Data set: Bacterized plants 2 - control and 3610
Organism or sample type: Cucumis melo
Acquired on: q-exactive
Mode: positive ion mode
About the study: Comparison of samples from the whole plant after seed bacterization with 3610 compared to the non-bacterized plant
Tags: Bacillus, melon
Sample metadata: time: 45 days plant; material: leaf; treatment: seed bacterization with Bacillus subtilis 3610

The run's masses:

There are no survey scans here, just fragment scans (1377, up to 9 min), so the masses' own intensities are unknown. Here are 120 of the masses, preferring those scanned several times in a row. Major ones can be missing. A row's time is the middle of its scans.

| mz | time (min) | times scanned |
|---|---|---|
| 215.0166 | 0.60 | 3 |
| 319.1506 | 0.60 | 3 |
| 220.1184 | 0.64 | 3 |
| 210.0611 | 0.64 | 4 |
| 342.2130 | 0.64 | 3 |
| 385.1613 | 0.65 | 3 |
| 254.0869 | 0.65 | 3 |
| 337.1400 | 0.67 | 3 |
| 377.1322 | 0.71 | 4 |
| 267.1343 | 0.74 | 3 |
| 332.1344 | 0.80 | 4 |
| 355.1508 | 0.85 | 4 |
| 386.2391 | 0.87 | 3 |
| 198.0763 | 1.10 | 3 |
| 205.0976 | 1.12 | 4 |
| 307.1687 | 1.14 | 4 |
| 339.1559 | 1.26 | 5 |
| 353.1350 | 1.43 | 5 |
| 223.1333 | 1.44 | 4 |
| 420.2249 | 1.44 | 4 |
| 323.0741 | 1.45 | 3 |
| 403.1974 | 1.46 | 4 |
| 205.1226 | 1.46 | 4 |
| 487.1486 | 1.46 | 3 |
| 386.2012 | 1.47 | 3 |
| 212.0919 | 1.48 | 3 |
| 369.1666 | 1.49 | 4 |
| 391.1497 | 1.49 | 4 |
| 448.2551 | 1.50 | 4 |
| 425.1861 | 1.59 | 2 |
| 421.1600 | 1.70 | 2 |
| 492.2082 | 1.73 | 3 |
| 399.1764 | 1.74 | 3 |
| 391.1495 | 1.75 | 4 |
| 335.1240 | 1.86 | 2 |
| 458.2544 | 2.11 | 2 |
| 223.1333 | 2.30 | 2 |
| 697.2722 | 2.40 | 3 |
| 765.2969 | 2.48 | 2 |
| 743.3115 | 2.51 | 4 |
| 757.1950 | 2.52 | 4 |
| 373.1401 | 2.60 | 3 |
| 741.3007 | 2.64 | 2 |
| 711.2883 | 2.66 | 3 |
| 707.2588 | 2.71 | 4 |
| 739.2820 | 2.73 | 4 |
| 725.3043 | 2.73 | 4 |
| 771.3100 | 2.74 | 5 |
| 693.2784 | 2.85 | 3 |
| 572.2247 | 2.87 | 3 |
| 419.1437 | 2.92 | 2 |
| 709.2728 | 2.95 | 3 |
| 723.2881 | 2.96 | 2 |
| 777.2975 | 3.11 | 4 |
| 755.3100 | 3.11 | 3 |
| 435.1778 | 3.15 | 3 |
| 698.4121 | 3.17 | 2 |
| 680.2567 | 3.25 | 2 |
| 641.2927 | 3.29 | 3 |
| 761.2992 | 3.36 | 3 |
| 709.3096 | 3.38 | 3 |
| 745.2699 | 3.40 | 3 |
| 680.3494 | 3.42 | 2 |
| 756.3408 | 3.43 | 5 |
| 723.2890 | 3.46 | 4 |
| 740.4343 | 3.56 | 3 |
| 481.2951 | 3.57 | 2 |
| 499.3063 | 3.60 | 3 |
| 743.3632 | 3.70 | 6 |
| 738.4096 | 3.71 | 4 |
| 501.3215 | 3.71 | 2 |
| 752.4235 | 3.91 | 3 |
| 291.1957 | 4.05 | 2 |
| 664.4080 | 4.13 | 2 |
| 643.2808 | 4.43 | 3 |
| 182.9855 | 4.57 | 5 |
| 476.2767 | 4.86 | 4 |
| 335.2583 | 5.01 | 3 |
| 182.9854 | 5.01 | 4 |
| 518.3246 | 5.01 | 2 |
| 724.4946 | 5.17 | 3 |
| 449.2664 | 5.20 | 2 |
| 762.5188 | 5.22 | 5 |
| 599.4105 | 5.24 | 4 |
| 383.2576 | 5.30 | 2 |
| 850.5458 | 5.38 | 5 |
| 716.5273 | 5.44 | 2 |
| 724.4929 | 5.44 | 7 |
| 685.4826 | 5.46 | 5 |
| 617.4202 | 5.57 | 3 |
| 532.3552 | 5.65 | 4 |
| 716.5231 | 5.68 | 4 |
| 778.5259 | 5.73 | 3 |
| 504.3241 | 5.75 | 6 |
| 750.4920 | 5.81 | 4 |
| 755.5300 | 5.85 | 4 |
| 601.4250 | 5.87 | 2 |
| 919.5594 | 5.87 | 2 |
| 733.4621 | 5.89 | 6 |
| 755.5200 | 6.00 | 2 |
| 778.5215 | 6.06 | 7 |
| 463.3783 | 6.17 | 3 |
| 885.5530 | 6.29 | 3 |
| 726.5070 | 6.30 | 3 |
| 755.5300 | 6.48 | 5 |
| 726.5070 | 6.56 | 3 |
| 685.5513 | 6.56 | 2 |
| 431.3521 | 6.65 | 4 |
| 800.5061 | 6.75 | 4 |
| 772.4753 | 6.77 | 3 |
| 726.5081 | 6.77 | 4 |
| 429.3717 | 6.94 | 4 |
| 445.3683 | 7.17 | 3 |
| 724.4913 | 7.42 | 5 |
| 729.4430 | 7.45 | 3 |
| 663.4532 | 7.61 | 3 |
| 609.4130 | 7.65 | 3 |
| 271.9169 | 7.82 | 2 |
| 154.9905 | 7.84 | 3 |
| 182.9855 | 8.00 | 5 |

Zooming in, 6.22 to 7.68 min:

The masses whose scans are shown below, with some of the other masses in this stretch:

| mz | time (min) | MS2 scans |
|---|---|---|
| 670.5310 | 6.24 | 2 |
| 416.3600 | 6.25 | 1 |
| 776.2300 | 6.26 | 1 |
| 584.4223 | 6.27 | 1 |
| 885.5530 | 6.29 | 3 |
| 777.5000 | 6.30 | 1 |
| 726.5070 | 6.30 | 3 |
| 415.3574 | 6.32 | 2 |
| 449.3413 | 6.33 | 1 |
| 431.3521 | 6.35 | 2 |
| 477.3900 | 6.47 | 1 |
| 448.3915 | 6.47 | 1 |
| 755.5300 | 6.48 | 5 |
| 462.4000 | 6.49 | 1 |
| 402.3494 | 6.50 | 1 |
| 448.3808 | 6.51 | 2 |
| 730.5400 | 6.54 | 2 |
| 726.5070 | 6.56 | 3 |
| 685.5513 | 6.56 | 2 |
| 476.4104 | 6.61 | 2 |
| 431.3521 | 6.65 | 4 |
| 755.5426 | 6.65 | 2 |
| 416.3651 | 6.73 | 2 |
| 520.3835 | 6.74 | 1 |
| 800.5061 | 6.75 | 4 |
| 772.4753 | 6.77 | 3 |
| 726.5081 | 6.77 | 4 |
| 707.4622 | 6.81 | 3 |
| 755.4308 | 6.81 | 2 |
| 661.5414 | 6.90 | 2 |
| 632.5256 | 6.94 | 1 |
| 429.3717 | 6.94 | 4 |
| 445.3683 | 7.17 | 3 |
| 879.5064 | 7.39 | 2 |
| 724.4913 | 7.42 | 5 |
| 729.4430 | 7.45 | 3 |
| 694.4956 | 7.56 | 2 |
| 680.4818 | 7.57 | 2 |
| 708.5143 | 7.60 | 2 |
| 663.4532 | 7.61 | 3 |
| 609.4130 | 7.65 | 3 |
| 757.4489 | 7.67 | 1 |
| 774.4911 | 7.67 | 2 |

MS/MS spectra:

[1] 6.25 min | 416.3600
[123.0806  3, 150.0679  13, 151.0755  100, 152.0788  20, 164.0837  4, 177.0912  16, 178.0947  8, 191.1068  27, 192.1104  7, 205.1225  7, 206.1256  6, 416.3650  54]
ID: Ion formula probably C28H47O2+. The selected precursor is its M+1 isotope peak. (p = 0.72)

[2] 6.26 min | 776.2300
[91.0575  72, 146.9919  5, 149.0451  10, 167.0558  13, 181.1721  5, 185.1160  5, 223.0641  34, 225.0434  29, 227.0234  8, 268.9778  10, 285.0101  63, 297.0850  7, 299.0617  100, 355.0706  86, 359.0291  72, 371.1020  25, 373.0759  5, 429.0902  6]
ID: Likely siloxane background ion. (p = 0.95)

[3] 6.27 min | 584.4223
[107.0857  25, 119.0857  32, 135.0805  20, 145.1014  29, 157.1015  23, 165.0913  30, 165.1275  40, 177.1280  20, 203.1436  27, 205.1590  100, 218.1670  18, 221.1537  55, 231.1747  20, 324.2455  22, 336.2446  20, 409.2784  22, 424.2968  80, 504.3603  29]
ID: Fragments with one fitting formula: 165.1275 C11H17O+, 165.0913 C10H13O2+, 157.1015 C12H13+, 145.1014 C11H13+, 135.0805 C9H11O+, 119.0857 C9H11+, 107.0857 C8H11+. Candidate ion formulas, none certain: C38H54N3O2+, score 0.21.

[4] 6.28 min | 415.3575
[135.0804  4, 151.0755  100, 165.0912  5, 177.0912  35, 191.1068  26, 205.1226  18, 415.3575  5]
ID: Ion formula probably C28H47O2+. (p = 0.87). Class: Prenol lipids.
Assigned peaks: 151.0755 = C9H11O2+; 165.0912 = C10H13O2+; 177.0912 = C11H13O2+; 191.1068 = C12H15O2+; 205.1226 = C13H17O2+; 415.3575 = C28H47O2+ precursor

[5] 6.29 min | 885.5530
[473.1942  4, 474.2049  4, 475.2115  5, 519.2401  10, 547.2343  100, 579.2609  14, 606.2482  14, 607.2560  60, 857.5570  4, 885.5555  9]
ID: Tentatively Pheophytin-b, C=Cc1c(C)c2cc3nc(c4c5[nH]c(cc6nc(cc1[nH]2)C(C=O)=C6CC)c(C)c5C(=O)C4C(=O)OC)C(CCC(=O)OCC=C(C)CCCC(C)CCCC(C)CCCC(C)C)C3C or a related isomer (C55H72N4O6, [M+H]+). (p = 0.66). Class: Tetrapyrroles and derivatives.
Assigned peaks: 475.2115 = C29H31O6+; 519.2401 = C32H31N4O3+; 547.2343 = C33H31N4O4+; 579.2609 = C34H35N4O5+; 606.2482 = C35H34N4O6+•; 607.2560 = C35H35N4O6+; 885.5555 = C55H73N4O6+ precursor

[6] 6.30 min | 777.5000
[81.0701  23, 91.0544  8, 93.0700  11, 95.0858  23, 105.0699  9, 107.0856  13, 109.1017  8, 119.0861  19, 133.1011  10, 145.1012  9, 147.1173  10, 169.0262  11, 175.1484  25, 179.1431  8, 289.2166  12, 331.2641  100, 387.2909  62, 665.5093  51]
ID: Fragments with one fitting formula: 147.1173 C11H15+, 145.1012 C11H13+, 133.1011 C10H13+, 119.0861 C9H11+, 109.1017 C8H13+, 107.0856 C8H11+, 105.0699 C8H9+, 95.0858 C7H11+, 93.0700 C7H9+, 91.0544 C7H7+, 81.0701 C6H9+.

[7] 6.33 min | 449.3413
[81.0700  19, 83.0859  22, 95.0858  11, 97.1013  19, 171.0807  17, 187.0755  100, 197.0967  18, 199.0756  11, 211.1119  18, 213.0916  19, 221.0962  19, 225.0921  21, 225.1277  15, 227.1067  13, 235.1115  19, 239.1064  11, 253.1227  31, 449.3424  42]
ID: Likely formula C31H44O2 ([M+H]+, ion C31H45O2+). (p = 0.71). Class: Prenol lipids.
Assigned peaks: 81.0700 = C6H9+; 83.0859 = C6H11+; 95.0858 = C7H11+; 97.1013 = C7H13+; 171.0807 = C12H11O+; 187.0755 = C12H11O2+; 197.0967 = C14H13O+; 199.0756 = C13H11O2+; 211.1119 = C15H15O+; 213.0916 = C14H13O2+; 221.0962 = C16H13O+; 225.0921 = C15H13O2+; 225.1277 = C16H17O+; 227.1067 = C15H15O2+; 235.1115 = C17H15O+; 239.1064 = C16H15O2+; 253.1227 = C17H17O2+; 449.3424 = C31H45O2+ precursor

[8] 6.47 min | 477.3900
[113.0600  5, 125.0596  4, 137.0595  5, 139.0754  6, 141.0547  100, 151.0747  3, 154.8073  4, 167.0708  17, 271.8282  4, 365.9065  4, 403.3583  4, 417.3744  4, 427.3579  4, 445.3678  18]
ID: Fragments with one fitting formula: 167.0708 C9H11O3+, 141.0547 C7H9O3+, 113.0600 C6H9O2+.

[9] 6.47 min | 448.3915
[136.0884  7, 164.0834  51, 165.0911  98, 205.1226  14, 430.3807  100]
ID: Losses from the precursor: H2O to 430.3807. Candidate ion formulas, none certain: C27H50N3O2+, score 0.57. Top candidate: [M+H]+ of C27H49N3O2. Under C27H50N3O2+: assigned ions: 430.3807 C27H48N3O+, 205.1226 C13H17O2+, 165.0911 C10H13O2+.

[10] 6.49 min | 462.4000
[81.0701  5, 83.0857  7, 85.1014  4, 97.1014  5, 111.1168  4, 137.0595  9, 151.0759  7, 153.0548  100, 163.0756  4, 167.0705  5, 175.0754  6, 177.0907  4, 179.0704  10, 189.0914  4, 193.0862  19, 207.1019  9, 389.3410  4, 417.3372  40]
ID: Fragments with one fitting formula: 167.0705 C9H11O3+, 153.0548 C8H9O3+, 151.0759 C9H11O2+, 83.0857 C6H11+.

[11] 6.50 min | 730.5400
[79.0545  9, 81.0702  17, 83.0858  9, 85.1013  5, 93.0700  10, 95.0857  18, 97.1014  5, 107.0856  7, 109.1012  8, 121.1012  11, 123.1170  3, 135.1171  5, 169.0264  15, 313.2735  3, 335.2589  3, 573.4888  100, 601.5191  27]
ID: Likely formula C40H73O8P ([M+NH4]+, ion C40H77NO8P+). (p = 0.95). Class: Glycerophospholipids.
Assigned peaks: 79.0545 = C6H7+; 81.0702 = C6H9+; 83.0858 = C6H11+; 85.1013 = C6H13+; 93.0700 = C7H9+; 95.0857 = C7H11+; 97.1014 = C7H13+; 107.0856 = C8H11+; 109.1012 = C8H13+; 121.1012 = C9H13+; 135.1171 = C10H15+; 169.0264 = C4H10O5P+; 573.4888 = C37H65O4+; 601.5191 = C39H69O4+
Possible structures for C40H73O8P [M+NH4]+ (probability): 0.10 CCC=CCC=CCC=CCCCCCCCCCC(=O)OC(COC(=O)CCCCCCCCCCCCCCC)COP(=O)(O)OC; 0.05 CCC=CCC=CCC=CCCCCCCCC(=O)OC(COC(=O)CCCCCCCCCCCCCCC)COP(=O)(O)OCCC (in silico); 0.04 CCC=CCC=CCC=CCCCCCCCC(=O)OC(COC(=O)CCCCCCCCCCCCCCCCC)COP(=O)(O)OC; 0.81 something else

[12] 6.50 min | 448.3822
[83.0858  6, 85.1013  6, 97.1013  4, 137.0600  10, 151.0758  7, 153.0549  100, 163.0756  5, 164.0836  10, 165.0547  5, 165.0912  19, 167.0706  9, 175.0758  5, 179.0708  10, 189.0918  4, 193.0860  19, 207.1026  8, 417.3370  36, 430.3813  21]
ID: Fragments with one fitting formula: 167.0706 C9H11O3+, 165.0912 C10H13O2+, 153.0549 C8H9O3+, 151.0758 C9H11O2+, 137.0600 C8H9O2+, 85.1013 C6H13+, 83.0858 C6H11+.

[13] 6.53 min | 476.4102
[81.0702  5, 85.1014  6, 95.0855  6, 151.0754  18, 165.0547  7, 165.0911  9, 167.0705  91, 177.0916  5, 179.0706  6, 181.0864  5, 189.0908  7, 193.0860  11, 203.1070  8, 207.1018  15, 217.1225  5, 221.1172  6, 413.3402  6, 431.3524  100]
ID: Ion formula probably C30H54NO3+. This spectrum alone may not be enough to confirm it. (p = 0.71).
Assigned peaks: 81.0702 = C6H9+; 85.1014 = C6H13+; 95.0855 = C7H11+; 151.0754 = C9H11O2+; 165.0547 = C9H9O3+; 165.0911 = C10H13O2+; 167.0705 = C9H11O3+; 177.0916 = C11H13O2+; 179.0706 = C10H11O3+; 181.0864 = C10H13O3+; 189.0908 = C12H13O2+; 193.0860 = C11H13O3+; 203.1070 = C13H15O2+; 207.1018 = C12H15O3+; 217.1225 = C14H17O2+; 221.1172 = C13H17O3+; 431.3524 = C28H47O3+ loss of C2H7N

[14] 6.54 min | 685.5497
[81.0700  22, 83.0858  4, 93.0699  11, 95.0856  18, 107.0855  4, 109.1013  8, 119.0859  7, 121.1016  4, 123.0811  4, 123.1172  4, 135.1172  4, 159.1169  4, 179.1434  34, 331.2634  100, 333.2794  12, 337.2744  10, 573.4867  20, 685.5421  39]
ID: Fragments with one fitting formula: 119.0859 C9H11+, 109.1013 C8H13+, 95.0856 C7H11+, 93.0699 C7H9+, 81.0700 C6H9+. Candidate ion formulas, none certain: C40H74N2NaO5+, score 0.12.

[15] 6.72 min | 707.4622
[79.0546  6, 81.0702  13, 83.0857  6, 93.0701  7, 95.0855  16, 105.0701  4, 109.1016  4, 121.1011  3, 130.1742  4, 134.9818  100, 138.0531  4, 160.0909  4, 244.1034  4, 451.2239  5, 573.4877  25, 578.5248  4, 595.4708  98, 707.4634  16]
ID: Likely formula C38H69O8P ([M+Na]+, ion C38H69NaO8P+). (p = 0.94). Class: Glycerophospholipids.
Assigned peaks: 79.0546 = C6H7+; 81.0702 = C6H9+; 83.0857 = C6H11+; 93.0701 = C7H9+; 95.0855 = C7H11+; 134.9818 = CH5NaO4P+; 451.2239 = C22H37NaO6P+; 707.4634 = C38H69NaO8P+ precursor

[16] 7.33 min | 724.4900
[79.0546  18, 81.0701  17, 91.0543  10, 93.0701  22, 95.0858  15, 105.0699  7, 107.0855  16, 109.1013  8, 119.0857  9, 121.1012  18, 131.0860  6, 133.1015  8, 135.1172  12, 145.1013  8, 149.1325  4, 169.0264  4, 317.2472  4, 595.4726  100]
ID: The ion is C38H72NNaO8P+. This ion alone may not settle the call. (p = 0.97).
Assigned peaks: 79.0546 = C6H7+; 81.0701 = C6H9+; 91.0543 = C7H7+; 93.0701 = C7H9+; 95.0858 = C7H11+; 105.0699 = C8H9+; 107.0855 = C8H11+; 109.1013 = C8H13+; 119.0857 = C9H11+; 121.1012 = C9H13+; 131.0860 = C10H11+; 133.1015 = C10H13+; 135.1172 = C10H15+; 145.1013 = C11H13+; 595.4726 = C35H66NO4P+•

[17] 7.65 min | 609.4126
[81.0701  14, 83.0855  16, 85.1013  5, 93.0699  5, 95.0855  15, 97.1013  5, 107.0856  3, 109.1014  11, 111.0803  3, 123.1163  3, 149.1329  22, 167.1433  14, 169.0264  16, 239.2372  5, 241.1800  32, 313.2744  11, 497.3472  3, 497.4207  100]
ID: Likely formula C31H61O9P ([M+H]+, ion C31H62O9P+). (p = 0.93). Class: Glycerophospholipids.
Assigned peaks: 81.0701 = C6H9+; 83.0855 = C6H11+; 85.1013 = C6H13+; 93.0699 = C7H9+; 95.0855 = C7H11+; 97.1013 = C7H13+; 109.1014 = C8H13+; 149.1329 = C11H17+; 167.1433 = C11H19O+; 169.0264 = C4H10O5P+; 239.2372 = C16H31O+; 241.1800 = C14H25O3+; 313.2744 = C19H37O3+; 497.4207 = C30H57O5+
Possible structures for C31H61O9P [M+H]+ (probability): 0.16 CCCCCCCCCCCCCCCC(=O)OCC(COP(=O)(O)OC)OC(=O)CCCCCCCCCCO (in silico); 0.03 CCCCCCCCCCCCCCCC(=O)OC(COC(=O)CCCCCCCCCCO)COP(=O)(O)OC (in silico); 0.81 something else

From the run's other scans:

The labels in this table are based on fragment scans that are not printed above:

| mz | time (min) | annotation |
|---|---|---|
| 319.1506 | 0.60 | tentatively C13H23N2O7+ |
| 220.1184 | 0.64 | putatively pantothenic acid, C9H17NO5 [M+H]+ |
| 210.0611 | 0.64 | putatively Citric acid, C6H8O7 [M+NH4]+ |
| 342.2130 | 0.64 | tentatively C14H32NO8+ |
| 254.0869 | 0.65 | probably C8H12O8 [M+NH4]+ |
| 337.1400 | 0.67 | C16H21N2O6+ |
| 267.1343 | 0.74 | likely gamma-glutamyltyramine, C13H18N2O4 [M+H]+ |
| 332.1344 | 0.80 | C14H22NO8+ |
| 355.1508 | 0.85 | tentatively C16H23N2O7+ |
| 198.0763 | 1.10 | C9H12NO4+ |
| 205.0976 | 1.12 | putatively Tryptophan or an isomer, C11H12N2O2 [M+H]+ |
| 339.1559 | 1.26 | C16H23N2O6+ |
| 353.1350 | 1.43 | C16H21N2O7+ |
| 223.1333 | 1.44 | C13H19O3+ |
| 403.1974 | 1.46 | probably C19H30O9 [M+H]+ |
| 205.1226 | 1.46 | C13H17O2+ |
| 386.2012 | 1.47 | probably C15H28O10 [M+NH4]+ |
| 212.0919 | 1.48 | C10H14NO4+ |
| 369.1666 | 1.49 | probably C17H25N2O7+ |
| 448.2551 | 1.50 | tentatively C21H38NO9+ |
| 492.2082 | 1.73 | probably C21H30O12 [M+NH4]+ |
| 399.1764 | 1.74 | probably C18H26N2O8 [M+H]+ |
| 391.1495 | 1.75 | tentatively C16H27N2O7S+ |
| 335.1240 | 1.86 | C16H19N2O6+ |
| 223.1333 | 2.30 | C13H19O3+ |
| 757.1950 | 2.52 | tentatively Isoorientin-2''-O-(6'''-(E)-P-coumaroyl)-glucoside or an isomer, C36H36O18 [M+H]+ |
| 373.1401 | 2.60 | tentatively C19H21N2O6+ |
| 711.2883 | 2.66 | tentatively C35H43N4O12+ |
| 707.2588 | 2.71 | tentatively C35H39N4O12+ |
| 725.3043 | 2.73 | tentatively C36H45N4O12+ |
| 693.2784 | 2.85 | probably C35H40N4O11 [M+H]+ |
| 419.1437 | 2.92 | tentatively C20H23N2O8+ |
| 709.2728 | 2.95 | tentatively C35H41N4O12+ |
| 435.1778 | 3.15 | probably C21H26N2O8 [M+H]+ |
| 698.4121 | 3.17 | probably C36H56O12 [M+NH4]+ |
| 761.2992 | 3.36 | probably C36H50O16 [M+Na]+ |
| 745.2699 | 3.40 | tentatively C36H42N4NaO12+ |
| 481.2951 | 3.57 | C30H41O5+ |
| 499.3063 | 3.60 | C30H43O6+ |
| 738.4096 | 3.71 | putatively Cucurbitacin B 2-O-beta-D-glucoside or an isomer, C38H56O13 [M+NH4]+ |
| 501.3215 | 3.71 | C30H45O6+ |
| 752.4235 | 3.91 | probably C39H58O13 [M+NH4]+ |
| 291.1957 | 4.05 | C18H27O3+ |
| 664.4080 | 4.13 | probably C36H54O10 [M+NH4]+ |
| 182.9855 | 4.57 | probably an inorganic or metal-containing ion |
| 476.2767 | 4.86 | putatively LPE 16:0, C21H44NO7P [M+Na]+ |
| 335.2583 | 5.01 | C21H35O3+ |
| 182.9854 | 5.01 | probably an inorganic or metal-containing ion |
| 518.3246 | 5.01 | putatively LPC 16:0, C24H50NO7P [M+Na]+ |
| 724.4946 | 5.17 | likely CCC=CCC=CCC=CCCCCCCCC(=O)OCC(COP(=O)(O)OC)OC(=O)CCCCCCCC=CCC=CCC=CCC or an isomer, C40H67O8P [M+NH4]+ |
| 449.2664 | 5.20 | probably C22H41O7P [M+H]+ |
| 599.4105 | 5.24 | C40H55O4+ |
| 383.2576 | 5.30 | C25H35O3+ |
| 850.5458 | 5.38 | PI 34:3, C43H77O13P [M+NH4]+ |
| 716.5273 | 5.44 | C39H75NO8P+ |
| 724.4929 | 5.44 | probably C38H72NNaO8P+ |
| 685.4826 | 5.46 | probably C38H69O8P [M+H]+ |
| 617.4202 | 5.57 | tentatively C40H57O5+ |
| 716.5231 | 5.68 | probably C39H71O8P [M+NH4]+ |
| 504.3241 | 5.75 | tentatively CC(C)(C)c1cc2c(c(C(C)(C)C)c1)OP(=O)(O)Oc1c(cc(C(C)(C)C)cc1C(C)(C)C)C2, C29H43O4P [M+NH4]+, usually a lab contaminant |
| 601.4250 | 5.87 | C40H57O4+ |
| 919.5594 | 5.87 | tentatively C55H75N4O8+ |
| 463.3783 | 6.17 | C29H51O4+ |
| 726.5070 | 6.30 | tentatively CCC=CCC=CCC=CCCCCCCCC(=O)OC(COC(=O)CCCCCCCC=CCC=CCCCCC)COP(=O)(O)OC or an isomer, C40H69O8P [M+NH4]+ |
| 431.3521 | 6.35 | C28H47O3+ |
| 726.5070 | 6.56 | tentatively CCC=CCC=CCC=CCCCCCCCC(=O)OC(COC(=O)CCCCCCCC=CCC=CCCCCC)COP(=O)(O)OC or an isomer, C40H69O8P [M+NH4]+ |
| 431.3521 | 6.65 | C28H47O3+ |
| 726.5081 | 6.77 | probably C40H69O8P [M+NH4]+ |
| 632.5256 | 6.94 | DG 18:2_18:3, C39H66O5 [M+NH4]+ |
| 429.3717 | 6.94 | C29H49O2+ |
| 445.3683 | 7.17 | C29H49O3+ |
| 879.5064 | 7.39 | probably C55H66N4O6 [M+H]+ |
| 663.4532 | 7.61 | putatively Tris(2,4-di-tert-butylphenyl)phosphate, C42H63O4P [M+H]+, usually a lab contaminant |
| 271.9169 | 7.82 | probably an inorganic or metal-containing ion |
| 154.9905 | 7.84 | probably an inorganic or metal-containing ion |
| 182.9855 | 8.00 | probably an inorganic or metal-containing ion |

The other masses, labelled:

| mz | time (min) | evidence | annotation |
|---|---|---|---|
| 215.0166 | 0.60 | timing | probably [M+Na]+ of the molecule that gives 210.0611 (putatively Citric acid) |
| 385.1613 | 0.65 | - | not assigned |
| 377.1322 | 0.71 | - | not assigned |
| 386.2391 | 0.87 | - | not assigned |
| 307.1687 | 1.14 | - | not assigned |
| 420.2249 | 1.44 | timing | probably [M+NH4]+ of the molecule that gives 403.1974 (C19H30O9) |
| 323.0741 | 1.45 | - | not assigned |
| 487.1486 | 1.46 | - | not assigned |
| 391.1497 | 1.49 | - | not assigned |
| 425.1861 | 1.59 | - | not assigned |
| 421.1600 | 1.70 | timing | probably [M+Na]+ of the molecule that gives 399.1764 (C18H26N2O8) |
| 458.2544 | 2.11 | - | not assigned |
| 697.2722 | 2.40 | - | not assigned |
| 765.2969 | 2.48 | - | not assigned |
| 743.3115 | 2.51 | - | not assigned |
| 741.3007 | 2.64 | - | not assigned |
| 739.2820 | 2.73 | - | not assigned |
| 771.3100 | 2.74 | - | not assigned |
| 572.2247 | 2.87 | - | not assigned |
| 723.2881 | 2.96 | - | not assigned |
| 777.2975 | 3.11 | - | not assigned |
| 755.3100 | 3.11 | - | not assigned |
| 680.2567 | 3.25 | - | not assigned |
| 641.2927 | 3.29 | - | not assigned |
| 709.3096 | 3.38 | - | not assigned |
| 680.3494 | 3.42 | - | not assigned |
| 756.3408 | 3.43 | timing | probably [M+NH4]+ of the molecule that gives 761.2992 (C36H50O16) |
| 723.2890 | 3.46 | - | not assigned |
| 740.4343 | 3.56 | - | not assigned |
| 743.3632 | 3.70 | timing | probably [M+Na]+ of the molecule that gives 738.4096 (putatively Cucurbitacin B 2-O-beta-D-glucoside or an isomer) |
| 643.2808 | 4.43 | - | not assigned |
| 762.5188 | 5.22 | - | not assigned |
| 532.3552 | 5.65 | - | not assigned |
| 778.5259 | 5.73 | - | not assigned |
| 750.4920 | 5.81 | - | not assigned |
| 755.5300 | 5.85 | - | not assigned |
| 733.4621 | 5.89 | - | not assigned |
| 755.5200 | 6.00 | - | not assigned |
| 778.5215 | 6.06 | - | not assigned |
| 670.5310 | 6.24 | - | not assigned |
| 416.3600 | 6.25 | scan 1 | perhaps an isotope peak of C28H47O2+ |
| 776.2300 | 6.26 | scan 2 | probably a siloxane background ion |
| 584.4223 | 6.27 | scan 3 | not assigned |
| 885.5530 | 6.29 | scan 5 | tentatively Pheophytin-b or an isomer, C55H72N4O6 [M+H]+ |
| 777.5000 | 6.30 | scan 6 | not assigned |
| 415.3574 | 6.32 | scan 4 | tentatively C28H47O2+ |
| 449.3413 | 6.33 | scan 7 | probably C31H44O2 [M+H]+ |
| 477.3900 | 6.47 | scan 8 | not assigned |
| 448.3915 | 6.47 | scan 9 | not assigned |
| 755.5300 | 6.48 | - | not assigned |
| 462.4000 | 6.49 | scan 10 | not assigned |
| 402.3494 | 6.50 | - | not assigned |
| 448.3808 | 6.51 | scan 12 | not assigned |
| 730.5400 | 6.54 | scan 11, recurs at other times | probably C40H73O8P [M+NH4]+ (perhaps background, or a peak's tail) |
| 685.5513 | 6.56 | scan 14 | not assigned |
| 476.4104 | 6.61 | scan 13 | tentatively C30H54NO3+ |
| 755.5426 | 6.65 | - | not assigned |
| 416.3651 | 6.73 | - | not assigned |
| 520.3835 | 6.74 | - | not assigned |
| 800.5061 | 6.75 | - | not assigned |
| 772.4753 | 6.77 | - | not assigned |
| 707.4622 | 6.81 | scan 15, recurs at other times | probably C38H69O8P [M+Na]+ (perhaps background, or a peak's tail) |
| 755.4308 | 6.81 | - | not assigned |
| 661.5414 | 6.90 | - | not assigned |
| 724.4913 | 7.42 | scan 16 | probably C38H72NNaO8P+ |
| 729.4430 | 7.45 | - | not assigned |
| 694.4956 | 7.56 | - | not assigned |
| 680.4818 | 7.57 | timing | probably [M+NH4]+ of the molecule that gives 663.4532 (putatively Tris(2,4-di-tert-butylphenyl)phosphate), usually a lab contaminant |
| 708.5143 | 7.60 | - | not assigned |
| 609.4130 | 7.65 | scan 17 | probably C31H61O9P [M+H]+ |
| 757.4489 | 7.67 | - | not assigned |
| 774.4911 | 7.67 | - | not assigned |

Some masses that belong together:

- At 0.64 min, 2 masses probably come from one molecule, putatively Citric acid (C6H8O7): 210.0611 [M+NH4]+ and 215.0166 [M+Na]+.
- At 1.46 min, 2 masses probably come from one molecule, C19H30O9: 403.1974 [M+H]+ and 420.2249 [M+NH4]+.
- At 1.74 min, 2 masses probably come from one molecule, C18H26N2O8: 399.1764 [M+H]+ and 421.1600 [M+Na]+.
- At 3.36 min, 2 masses probably come from one molecule, C36H50O16: 761.2992 [M+Na]+ and 756.3408 [M+NH4]+.
- At 3.71 min, 2 masses probably come from one molecule, putatively Cucurbitacin B 2-O-beta-D-glucoside or an isomer (C38H56O13): 738.4096 [M+NH4]+ and 743.3632 [M+Na]+.
- At 7.61 min, 2 masses probably come from one molecule, putatively Tris(2,4-di-tert-butylphenyl)phosphate (C42H63O4P), usually a lab contaminant: 663.4532 [M+H]+ and 680.4818 [M+NH4]+.